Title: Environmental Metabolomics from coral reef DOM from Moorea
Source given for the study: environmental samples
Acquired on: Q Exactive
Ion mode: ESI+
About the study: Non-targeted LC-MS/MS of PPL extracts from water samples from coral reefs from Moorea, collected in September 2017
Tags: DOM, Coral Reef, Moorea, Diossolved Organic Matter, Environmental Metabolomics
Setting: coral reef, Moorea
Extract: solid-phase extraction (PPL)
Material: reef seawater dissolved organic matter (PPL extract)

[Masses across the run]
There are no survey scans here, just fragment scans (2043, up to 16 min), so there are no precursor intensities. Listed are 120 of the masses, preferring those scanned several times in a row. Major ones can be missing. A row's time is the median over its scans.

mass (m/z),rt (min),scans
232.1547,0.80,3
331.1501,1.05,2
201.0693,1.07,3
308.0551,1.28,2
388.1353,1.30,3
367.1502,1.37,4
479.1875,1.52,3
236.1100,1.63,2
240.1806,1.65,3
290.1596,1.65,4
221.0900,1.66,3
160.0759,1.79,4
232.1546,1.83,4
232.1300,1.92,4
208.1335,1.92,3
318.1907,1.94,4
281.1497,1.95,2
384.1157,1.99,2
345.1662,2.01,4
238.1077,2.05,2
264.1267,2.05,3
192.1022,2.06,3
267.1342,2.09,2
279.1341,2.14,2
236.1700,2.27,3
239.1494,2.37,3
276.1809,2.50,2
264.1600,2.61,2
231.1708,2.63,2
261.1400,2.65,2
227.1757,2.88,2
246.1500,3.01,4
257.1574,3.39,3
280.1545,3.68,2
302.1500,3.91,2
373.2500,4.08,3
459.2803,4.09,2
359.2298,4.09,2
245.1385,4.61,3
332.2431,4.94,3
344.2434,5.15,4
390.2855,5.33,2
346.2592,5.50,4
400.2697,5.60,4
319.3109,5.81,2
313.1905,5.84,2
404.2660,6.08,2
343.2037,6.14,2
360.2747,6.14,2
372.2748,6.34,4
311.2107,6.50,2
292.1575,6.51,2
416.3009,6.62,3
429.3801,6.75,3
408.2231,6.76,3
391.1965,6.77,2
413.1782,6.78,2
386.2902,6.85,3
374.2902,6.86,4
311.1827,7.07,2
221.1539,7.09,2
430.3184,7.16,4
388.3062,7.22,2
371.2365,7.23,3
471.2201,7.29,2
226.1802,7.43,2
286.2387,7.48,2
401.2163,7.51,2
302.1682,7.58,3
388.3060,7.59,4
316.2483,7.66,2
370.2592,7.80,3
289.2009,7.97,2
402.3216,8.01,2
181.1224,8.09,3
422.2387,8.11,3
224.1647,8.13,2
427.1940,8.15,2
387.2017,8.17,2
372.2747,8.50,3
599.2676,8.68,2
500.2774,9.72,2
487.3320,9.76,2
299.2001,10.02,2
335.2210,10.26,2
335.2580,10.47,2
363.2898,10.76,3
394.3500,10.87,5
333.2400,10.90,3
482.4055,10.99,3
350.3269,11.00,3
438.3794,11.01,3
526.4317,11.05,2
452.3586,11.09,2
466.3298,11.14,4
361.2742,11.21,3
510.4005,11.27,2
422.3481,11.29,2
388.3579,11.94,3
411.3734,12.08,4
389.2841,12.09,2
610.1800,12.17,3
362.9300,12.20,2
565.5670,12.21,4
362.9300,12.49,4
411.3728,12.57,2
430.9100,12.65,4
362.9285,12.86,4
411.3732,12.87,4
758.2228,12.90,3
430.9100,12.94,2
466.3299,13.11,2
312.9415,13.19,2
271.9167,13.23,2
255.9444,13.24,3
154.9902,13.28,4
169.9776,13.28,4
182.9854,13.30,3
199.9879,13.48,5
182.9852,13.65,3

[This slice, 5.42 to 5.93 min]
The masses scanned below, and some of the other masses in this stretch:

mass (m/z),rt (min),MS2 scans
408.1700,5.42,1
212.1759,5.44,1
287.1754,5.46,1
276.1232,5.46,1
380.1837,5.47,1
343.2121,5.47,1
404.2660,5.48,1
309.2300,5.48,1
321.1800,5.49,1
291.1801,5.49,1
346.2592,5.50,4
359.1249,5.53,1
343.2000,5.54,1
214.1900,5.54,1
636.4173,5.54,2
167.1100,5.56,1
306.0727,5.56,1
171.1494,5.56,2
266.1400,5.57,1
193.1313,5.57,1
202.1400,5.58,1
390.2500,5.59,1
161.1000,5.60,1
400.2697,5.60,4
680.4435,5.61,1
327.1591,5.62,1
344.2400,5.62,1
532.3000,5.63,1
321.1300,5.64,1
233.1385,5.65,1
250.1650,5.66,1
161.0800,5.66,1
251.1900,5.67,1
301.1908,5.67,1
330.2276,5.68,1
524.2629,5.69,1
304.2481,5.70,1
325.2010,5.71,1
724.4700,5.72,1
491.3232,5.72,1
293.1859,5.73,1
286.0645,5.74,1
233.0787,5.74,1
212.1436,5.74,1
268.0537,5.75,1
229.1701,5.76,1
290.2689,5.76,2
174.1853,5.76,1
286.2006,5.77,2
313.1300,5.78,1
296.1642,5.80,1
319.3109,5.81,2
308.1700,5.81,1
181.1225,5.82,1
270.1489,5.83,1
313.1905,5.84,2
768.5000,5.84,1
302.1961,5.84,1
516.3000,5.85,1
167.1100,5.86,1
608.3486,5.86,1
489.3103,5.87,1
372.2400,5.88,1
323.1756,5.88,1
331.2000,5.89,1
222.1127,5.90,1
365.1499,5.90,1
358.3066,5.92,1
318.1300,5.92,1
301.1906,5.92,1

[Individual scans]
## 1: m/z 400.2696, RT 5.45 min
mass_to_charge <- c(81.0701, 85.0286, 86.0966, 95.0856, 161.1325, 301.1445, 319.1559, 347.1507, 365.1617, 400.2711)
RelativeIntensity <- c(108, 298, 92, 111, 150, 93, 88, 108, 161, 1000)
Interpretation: acylcarnitine; CAR 14:2;O2; C21H37NO6; [M+H]+.
Peaks: 400.2711 C21H38NO6+ precursor; 161.1325 C12H17+; 95.0856 C7H11+; 86.0966 C5H12N+; 85.0286 C4H5O2+; 81.0701 C6H9+

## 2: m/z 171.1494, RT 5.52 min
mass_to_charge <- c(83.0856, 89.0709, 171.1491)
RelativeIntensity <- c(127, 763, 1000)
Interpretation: Ion C9H19N2O+, likely [M+H]+ of C9H18N2O; structure open. Confidence 0.93.
Candidates for C9H18N2O [M+H]+, with the chance of each: 2-amino-N-cyclohexylpropanamide, CC(N)C(=O)NC1CCCCC1 0.08; 2-(methylamino)-N-(1-methylcyclopentyl)acetamide, CNCC(=O)NC1(C)CCCC1 0.04; 1-Cyclohexyl-3-ethylurea, CCNC(=O)NC1CCCCC1 0.04; not listed 0.84
Peaks: 171.1491 C9H19N2O+ precursor; 89.0709 C3H9N2O+ loss of C6H10; 83.0856 C6H11+ loss of C3H8N2O

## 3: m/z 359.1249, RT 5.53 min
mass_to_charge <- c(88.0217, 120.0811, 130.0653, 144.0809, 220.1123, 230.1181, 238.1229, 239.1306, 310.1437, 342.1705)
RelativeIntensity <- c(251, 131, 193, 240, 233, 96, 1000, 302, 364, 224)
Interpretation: Ion formula probably C19H23N2OS2+. Confidence 0.58.
Candidates for C19H22N2OS2 [M+H]+, with the chance of each: CCN1C(=O)C(=CC=C2N(CC)c3ccccc3C2(C)C)SC1=S 0.21; CCN1C(=O)C(=Cc2ccc3c(c2)C(C)=CC(C)(C)N3C)SC1=S 0.07; not listed 0.72
Peaks: 239.1306 C16H17NO+•; 238.1229 C16H16NO+; 220.1123 C16H14N+; 144.0809 C10H10N+; 130.0653 C9H8N+; 120.0811 C8H10N+; 88.0217 C3H6NS+

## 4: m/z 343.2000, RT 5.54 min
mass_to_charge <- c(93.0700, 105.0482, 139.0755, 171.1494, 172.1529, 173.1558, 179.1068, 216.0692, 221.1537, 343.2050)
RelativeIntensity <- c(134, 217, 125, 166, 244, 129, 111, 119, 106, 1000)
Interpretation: Low-mass fragments fit 171.1494 C9H19N2O+, 93.0700 C7H9+.

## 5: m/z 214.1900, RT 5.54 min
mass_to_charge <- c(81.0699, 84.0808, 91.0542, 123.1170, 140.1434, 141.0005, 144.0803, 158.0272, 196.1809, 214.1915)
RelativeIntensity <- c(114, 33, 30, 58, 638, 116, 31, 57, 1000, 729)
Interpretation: Ion C11H24N3O+, likely [M+H]+ of C11H23N3O; structure open. Confidence 0.75.
Peaks: 214.1915 C11H24N3O+ precursor; 196.1809 C11H22N3+ loss of H2O; 140.1434 C9H18N+ loss of C2H6N2O; 123.1170 C9H15+ loss of C2H9N3O; 81.0699 C6H9+

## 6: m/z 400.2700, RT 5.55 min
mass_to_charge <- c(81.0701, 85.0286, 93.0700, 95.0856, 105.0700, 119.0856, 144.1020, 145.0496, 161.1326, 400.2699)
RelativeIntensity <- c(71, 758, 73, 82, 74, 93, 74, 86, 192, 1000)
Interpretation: acylcarnitine; CAR 14:2;O2; C21H37NO6; [M+H]+. The places of the oxygens and of any double bond are not determined.
Peaks: 400.2699 C21H38NO6+ precursor; 161.1326 C12H17+; 145.0496 C6H9O4+; 144.1020 C7H14NO2+; 119.0856 C9H11+; 105.0700 C8H9+; 95.0856 C7H11+; 93.0700 C7H9+; 85.0286 C4H5O2+; 81.0701 C6H9+

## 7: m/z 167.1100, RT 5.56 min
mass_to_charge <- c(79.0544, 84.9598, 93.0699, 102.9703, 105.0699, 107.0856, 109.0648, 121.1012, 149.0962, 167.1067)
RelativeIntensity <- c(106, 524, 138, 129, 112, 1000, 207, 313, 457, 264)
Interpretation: Not annotated.

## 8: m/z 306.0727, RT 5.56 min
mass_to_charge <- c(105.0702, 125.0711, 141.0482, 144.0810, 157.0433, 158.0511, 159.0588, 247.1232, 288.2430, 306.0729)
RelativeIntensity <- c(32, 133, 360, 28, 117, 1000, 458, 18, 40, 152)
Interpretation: Ion formula probably C14H16N3OS2+. Confidence 0.63.
Candidates for C14H15N3OS2 [M+H]+, with the chance of each: CCCCn1c(N)c(-c2nc3ccccc3o2)sc1=S 0.34; not listed 0.66
Peaks: 306.0729 C14H16N3OS2+ precursor; 159.0588 C6H11N2OS+; 157.0433 C6H9N2OS+; 141.0482 C6H9N2S+; 125.0711 C6H9N2O+

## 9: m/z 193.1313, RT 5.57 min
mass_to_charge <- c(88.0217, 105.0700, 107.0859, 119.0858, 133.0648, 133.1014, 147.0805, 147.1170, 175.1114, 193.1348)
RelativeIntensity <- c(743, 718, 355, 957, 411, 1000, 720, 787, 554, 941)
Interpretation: Ion formula C9H18N2NaO+; adduct and structure open. Another ion of the same compound would help confirm this.

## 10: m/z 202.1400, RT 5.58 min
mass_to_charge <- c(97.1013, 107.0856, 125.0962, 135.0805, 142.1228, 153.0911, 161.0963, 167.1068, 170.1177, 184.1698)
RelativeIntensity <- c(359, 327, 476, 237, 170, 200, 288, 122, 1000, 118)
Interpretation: Unassigned.

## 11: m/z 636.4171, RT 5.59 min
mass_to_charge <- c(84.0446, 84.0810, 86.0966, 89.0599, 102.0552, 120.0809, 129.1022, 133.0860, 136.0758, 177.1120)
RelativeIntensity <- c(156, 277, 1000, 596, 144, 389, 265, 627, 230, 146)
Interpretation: Ion formula probably C28H62NO14+. Confidence 0.60.
Peaks: 177.1120 C8H17O4+; 133.0860 C6H13O3+; 89.0599 C4H9O2+

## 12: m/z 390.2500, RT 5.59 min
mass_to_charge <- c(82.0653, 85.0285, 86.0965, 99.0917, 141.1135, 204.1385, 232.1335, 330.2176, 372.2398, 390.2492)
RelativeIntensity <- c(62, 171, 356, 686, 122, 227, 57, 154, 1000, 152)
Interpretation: Ion C20H32N5O3+, likely [M+H]+ of C20H31N5O3; structure open. Confidence 0.96.
Candidates for C20H31N5O3 [M+H]+, with the chance of each: Bacithrocin A 1, CC(C)CC(=O)NC(Cc1ccccc1)C(=O)NC(C=O)CCCNC(=N)N 0.20; CC(C)CC(NC(=O)Cc1ccccc1)C(=O)NC(C=O)CCCN=C(N)N 0.13; not listed 0.67
Peaks: 390.2492 C20H32N5O3+ precursor; 372.2398 C20H30N5O2+ loss of H2O; 330.2176 C19H28N3O2+ loss of CH4N2O; 232.1335 C14H18NO2+; 204.1385 C13H18NO+; 141.1135 C6H13N4+; 99.0917 C5H11N2+; 86.0965 C5H12N+; 85.0285 C4H5O2+; 82.0653 C5H8N+

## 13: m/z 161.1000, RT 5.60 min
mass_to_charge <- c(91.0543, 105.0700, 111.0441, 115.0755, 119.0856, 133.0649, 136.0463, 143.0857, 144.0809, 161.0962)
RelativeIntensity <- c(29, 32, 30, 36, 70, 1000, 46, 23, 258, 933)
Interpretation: No confident match or formula.

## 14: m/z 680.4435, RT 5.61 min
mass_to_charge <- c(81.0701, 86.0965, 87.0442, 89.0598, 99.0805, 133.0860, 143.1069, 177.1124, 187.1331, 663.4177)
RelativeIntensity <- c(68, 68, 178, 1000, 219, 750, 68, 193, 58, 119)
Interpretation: Ion C30H66NO15+, likely [M+NH4]+ of C30H62O15; structure open. Confidence 0.98.
Candidates for C30H62O15 [M+NH4]+, with the chance of each: CCC(COCCOCCOCCOCCO)(COCCOCCOCCOCCO)COCCOCCOCCOCCO (in silico) 0.10; OCCOCCOCCOCCOCCOCCOCCCCOCCOCCOCCOCCOCCOCCOCCO 0.04; not listed 0.86
Peaks: 663.4177 C30H63O15+ loss of NH3; 187.1331 C10H19O3+; 177.1124 C8H17O4+; 143.1069 C8H15O2+; 133.0860 C6H13O3+; 99.0805 C6H11O+; 89.0598 C4H9O2+; 87.0442 C4H7O2+; 81.0701 C6H9+

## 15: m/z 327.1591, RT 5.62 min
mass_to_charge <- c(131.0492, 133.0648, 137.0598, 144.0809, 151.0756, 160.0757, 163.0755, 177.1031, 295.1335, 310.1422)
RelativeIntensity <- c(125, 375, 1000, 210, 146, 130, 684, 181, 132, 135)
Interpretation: Ion formula C20H23O4+; adduct and structure open. Confidence 1.00.
Peaks: 295.1335 C19H19O3+ loss of CH4O; 163.0755 C10H11O2+; 151.0756 C9H11O2+; 137.0598 C8H9O2+; 133.0648 C9H9O+; 131.0492 C9H7O+

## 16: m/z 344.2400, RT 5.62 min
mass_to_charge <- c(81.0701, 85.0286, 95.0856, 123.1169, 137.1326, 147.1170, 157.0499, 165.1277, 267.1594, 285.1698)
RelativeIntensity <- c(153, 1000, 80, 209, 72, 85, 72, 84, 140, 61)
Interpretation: Low-mass fragments fit 147.1170 C11H15+, 137.1326 C10H17+, 123.1169 C9H15+, 95.0856 C7H11+, 85.0286 C4H5O2+, 81.0701 C6H9+.

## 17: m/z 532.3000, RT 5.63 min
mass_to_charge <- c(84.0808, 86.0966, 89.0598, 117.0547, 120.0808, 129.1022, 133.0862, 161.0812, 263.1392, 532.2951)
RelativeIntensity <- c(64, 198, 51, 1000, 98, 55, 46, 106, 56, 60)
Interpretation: Ion formula probably C23H42N5O9+. This spectrum alone may not be enough to confirm it. Confidence 0.54.
Peaks: 532.2951 C23H42N5O9+ precursor; 263.1392 C14H19N2O3+; 161.0812 C7H13O4+; 133.0862 C6H13O3+; 129.1022 C6H13N2O+; 120.0808 C8H10N+; 117.0547 C5H9O3+; 89.0598 C4H9O2+; 86.0966 C5H12N+; 84.0808 C5H10N+

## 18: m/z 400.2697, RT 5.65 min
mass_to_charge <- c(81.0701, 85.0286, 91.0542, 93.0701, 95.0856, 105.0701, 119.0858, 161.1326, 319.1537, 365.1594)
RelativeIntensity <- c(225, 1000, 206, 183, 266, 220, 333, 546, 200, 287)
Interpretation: [M+H]+ of CAR 14:2;O2, C21H37NO6 (rule-based lipid annotation).
Peaks: 161.1326 C12H17+; 119.0858 C9H11+; 105.0701 C8H9+; 95.0856 C7H11+; 93.0701 C7H9+; 91.0542 C7H7+; 85.0286 C4H5O2+; 81.0701 C6H9+

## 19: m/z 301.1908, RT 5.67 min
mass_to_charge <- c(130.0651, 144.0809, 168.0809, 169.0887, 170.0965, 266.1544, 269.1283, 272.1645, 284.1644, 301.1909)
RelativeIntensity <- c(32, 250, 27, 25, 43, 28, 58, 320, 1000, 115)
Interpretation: Ion formula C18H25N2O2+; adduct and structure open. Confidence 0.92.
Peaks: 301.1909 C18H25N2O2+ precursor; 284.1644 C18H22NO2+ loss of NH3; 272.1645 C17H22NO2+ loss of CH3N; 170.0965 C12H12N+; 144.0809 C10H10N+

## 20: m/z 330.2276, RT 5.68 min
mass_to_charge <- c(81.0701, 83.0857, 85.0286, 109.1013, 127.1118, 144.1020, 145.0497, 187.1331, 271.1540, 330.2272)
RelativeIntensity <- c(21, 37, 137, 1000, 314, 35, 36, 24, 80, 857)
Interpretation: Ion formula C17H32NO5+; adduct and structure open. Confidence 1.00.
Peaks: 330.2272 C17H32NO5+ precursor; 271.1540 C14H23O5+ loss of C3H9N; 127.1118 C8H15O+; 109.1013 C8H13+; 85.0286 C4H5O2+

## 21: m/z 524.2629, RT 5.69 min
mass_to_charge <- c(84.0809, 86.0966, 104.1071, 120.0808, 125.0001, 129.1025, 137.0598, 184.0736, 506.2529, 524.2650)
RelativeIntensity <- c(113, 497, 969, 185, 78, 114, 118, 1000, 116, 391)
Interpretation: Neutral losses: H2O to 506.2529. Low-mass fragments fit 129.1025 C6H13N2O+, 120.0808 C8H10N+, 104.1071 C5H14NO+, 86.0966 C5H12N+, 84.0809 C5H10N+.

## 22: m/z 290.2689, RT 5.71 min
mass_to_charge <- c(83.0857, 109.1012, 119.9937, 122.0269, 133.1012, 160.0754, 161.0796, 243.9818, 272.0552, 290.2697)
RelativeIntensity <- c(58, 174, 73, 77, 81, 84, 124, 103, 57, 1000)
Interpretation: Ion formula probably C16H36NO3+. A better scan would help confirm this.

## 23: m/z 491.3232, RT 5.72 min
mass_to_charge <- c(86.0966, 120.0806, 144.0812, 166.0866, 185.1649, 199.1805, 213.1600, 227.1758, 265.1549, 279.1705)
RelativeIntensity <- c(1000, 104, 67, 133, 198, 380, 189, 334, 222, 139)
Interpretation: Ion C26H43N4O5+, likely [M+H]+ of C26H42N4O5; structure open. Confidence 0.96. Likely class: Polypeptides.
Candidates for C26H42N4O5 [M+H]+, with the chance of each: CC(C)CC(N)C(=O)NC(C(=O)NC(CC(C)C)C(=O)NC(Cc1ccccc1)C(=O)O)C(C)C (in silico) 0.06; CC(C)CC(N)C(=O)NC(CC(C)C)C(=O)NC(C(=O)NC(Cc1ccccc1)C(=O)O)C(C)C 0.05; not listed 0.89
Peaks: 279.1705 C15H23N2O3+; 265.1549 C14H21N2O3+; 227.1758 C12H23N2O2+; 213.1600 C11H21N2O2+; 199.1805 C11H23N2O+; 185.1649 C10H21N2O+; 166.0866 C9H12NO2+; 144.0812 C10H10N+; 120.0806 C8H10N+; 86.0966 C5H12N+

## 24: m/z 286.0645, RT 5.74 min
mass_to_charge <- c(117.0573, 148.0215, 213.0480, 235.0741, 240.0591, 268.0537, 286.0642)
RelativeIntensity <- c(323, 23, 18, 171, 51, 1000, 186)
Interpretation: Ion C14H12N3O2S+, likely [M+H]+ of C14H11N3O2S; structure open. Confidence 0.92.
Peaks: 286.0642 C14H12N3O2S+ precursor; 268.0537 C14H10N3OS+ loss of H2O; 240.0591 C13H10N3S+ loss of CH2O2; 235.0741 C14H9N3O+•; 117.0573 C8H7N+•

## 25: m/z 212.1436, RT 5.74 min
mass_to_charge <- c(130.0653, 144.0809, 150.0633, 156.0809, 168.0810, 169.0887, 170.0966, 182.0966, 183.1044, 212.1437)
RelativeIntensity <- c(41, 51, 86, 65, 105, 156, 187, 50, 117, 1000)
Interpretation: Ion formula C15H18N+; adduct and structure open. Confidence 1.00.
Peaks: 212.1437 C15H18N+ precursor; 183.1044 C13H13N+•; 182.0966 C13H12N+ loss of C2H6; 170.0966 C12H12N+ loss of C3H6; 169.0887 C12H11N+•; 168.0810 C12H10N+ loss of C3H8; 156.0809 C11H10N+ loss of C4H8; 144.0809 C10H10N+ loss of C5H8; 130.0653 C9H8N+ loss of C6H10

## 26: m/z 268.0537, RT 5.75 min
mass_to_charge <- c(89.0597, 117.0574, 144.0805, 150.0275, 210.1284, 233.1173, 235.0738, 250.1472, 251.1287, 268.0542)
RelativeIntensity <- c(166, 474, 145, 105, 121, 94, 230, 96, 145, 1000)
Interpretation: Ion formula probably C14H10N3OS+. Another ion of the same compound would help confirm this.

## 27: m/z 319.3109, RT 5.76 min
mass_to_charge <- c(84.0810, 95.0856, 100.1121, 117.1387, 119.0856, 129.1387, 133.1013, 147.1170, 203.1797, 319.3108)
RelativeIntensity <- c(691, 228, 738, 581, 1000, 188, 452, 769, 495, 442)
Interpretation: Ion C21H39N2+, likely [M+H]+ of C21H38N2; structure open. Confidence 0.94.
Peaks: 319.3108 C21H39N2+ precursor; 203.1797 C15H23+; 147.1170 C11H15+; 133.1013 C10H13+; 129.1387 C7H17N2+; 119.0856 C9H11+; 117.1387 C6H17N2+; 100.1121 C6H14N+; 95.0856 C7H11+; 84.0810 C5H10N+

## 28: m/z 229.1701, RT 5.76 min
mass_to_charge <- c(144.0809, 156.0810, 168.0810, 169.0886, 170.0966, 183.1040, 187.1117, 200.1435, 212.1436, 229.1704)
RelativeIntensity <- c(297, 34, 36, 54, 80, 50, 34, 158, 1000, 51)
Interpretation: Ion C15H21N2+, likely [M+H]+ of C15H20N2; structure open. Confidence 0.97.
Peaks: 229.1704 C15H21N2+ precursor; 212.1436 C15H18N+ loss of NH3; 200.1435 C14H18N+ loss of CH3N; 170.0966 C12H12N+ loss of C3H9N; 144.0809 C10H10N+ loss of C5H11N

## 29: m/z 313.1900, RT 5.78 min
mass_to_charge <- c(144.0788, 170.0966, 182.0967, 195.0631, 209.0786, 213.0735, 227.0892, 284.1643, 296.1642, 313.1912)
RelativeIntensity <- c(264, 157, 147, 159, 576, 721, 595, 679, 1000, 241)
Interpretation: Ion formula probably C19H25N2O2+. A better scan would help confirm this.

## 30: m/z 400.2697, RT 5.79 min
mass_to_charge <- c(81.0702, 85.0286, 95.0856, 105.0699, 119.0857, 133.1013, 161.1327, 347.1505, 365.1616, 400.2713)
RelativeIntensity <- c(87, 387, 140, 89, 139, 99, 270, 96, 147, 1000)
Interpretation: Level 3: CAR 14:2;O2 | C21H37NO6 | [M+H]+.
Peaks: 400.2713 C21H38NO6+ precursor; 161.1327 C12H17+; 133.1013 C10H13+; 119.0857 C9H11+; 105.0699 C8H9+; 95.0856 C7H11+; 85.0286 C4H5O2+; 81.0702 C6H9+

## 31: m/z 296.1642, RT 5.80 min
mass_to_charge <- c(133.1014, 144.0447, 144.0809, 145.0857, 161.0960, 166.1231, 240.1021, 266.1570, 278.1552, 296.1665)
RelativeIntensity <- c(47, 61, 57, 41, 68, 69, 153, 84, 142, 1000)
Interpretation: Neutral losses: C4H8 to 240.1021. Low-mass fragments fit 166.1231 C10H16NO+, 144.0809 C10H10N+, 133.1014 C10H13+.

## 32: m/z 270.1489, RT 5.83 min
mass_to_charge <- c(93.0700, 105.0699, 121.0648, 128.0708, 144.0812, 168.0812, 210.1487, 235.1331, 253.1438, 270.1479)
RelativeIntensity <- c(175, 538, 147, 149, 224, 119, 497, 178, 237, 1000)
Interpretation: Low-mass fragments fit 144.0812 C10H10N+, 121.0648 C8H9O+, 105.0699 C8H9+, 93.0700 C7H9+.

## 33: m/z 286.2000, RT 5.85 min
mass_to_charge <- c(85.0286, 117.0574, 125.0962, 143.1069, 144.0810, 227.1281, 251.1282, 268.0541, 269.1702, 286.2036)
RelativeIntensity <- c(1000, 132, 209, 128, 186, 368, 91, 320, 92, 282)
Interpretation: Ion formula probably C15H28NO4+. A better scan would help confirm this. Confidence 0.85.
Peaks: 286.2036 C15H28NO4+ precursor; 227.1281 C12H19O4+ loss of C3H9N; 144.0810 C10H10N+; 143.1069 C8H15O2+; 125.0962 C8H13O+; 117.0574 C8H7N+•; 85.0286 C4H5O2+

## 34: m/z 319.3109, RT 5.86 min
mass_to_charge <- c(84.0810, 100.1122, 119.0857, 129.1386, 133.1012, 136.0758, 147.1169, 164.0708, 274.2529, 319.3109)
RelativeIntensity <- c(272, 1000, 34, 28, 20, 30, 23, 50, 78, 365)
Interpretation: Ion C21H39N2+, likely [M+H]+ of C21H38N2; structure open. Confidence 0.79.
Peaks: 319.3109 C21H39N2+ precursor; 274.2529 C19H32N+ loss of C2H7N; 100.1122 C6H14N+; 84.0810 C5H10N+

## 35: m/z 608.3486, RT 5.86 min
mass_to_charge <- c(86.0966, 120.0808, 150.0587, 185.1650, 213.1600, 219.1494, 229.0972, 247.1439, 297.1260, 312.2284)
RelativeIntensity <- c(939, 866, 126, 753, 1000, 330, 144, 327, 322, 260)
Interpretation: Low-mass fragments fit 120.0808 C8H10N+, 86.0966 C5H12N+. Candidate ion formulas, none certain: C38H46N3O4+ 0.11.

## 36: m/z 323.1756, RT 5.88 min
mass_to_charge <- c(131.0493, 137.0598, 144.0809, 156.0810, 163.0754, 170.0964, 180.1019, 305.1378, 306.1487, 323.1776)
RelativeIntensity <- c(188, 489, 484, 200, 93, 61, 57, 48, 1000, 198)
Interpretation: Ion formula C20H23N2O2+; adduct and structure open. Confidence 0.98.
Peaks: 323.1776 C20H23N2O2+ precursor; 306.1487 C20H20NO2+ loss of NH3; 180.1019 C10H14NO2+; 170.0964 C12H12N+; 163.0754 C10H11O2+; 156.0810 C11H10N+; 144.0809 C10H10N+; 137.0598 C8H9O2+; 131.0493 C9H7O+

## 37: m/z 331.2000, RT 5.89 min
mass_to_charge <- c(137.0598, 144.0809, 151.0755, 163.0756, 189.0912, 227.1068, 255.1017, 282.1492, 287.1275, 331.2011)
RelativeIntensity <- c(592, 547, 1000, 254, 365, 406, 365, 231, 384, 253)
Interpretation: Ion formula probably C19H27N2O3+. Another ion of the same compound would help confirm this. Confidence 0.55.
Peaks: 331.2011 C19H27N2O3+ precursor; 282.1492 C18H20NO2+; 227.1068 C15H15O2+; 189.0912 C12H13O2+; 163.0756 C10H11O2+; 151.0755 C9H11O2+; 144.0809 C10H10N+; 137.0598 C8H9O2+

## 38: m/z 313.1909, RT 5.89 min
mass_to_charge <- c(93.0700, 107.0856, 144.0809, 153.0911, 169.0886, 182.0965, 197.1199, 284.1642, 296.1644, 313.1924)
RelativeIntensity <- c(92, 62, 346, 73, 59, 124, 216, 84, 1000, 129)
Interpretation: Ion formula C19H25N2O2+; adduct and structure open. Confidence 1.00.
Peaks: 313.1924 C19H25N2O2+ precursor; 296.1644 C19H22NO2+ loss of NH3; 284.1642 C18H22NO2+ loss of CH3N; 197.1199 C14H15N+•; 182.0965 C13H12N+; 153.0911 C9H13O2+; 144.0809 C10H10N+; 107.0856 C8H11+; 93.0700 C7H9+

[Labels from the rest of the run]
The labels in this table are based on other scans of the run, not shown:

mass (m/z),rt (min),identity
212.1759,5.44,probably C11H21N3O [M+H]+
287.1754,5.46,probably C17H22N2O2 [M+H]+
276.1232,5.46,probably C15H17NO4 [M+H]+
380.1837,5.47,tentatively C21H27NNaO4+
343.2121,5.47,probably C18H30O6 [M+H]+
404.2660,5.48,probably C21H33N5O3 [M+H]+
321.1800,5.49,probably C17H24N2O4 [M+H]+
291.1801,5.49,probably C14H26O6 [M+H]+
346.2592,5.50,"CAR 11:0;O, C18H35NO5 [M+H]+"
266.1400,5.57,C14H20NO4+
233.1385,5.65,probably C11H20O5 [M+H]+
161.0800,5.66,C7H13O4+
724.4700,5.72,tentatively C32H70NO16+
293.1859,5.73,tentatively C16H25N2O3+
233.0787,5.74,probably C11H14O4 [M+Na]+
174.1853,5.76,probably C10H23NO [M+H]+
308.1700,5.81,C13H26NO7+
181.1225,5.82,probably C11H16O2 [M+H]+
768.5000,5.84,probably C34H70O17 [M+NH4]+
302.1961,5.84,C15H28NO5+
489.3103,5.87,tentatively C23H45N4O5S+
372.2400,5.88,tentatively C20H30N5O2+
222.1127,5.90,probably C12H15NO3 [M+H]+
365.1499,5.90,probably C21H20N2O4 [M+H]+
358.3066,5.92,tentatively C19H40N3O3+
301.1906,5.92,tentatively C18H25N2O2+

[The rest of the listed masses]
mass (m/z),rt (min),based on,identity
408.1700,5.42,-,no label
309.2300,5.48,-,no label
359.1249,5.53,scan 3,tentatively C19H23N2OS2+
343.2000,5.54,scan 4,no label
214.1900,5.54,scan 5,probably C11H23N3O [M+H]+
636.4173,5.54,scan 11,tentatively C28H62NO14+
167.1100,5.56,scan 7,no label
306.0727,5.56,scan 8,tentatively C14H16N3OS2+
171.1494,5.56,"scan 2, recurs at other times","probably C9H18N2O [M+H]+ (perhaps background, or a peak's tail)"
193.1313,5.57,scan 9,probably C9H18N2NaO+
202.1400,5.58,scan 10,no label
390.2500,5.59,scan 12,probably C20H31N5O3 [M+H]+
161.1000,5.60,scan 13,no label
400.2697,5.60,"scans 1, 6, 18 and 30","CAR 14:2;O2, C21H37NO6 [M+H]+"
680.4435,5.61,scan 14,probably C30H62O15 [M+NH4]+
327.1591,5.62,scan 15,C20H23O4+
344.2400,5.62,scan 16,no label
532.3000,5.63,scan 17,tentatively C23H42N5O9+
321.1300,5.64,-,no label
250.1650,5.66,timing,probably [M+NH4]+ of the molecule that gives 233.1385 (C11H20O5)
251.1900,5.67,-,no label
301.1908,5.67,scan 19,C18H25N2O2+
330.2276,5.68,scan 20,C17H32NO5+
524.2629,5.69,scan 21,no label
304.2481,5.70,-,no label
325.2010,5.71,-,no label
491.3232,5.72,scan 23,probably C26H42N4O5 [M+H]+
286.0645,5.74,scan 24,probably C14H11N3O2S [M+H]+
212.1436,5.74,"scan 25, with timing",probably [M+H-NH3]+ of the molecule that gives 229.1701 (C15H20N2)
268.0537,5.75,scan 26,tentatively C14H10N3OS+
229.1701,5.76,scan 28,probably C15H20N2 [M+H]+
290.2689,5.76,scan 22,tentatively C16H36NO3+
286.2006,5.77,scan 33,tentatively C15H28NO4+
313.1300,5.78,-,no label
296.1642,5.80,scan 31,no label
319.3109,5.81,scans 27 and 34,probably C21H38N2 [M+H]+
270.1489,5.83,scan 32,no label
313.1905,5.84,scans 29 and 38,tentatively C19H25N2O2+
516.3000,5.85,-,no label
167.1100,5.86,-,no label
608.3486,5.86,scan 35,no label
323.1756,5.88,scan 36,C20H23N2O2+
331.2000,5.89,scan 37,tentatively C19H27N2O3+
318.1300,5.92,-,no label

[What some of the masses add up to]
- At 5.65 min, 2 masses probably come from one molecule, C11H20O5: 233.1385 [M+H]+ and 250.1650 [M+NH4]+.
- At 5.76 min, 2 masses probably come from one molecule, C15H20N2: 229.1701 [M+H]+ and 212.1436 [M+H-NH3]+.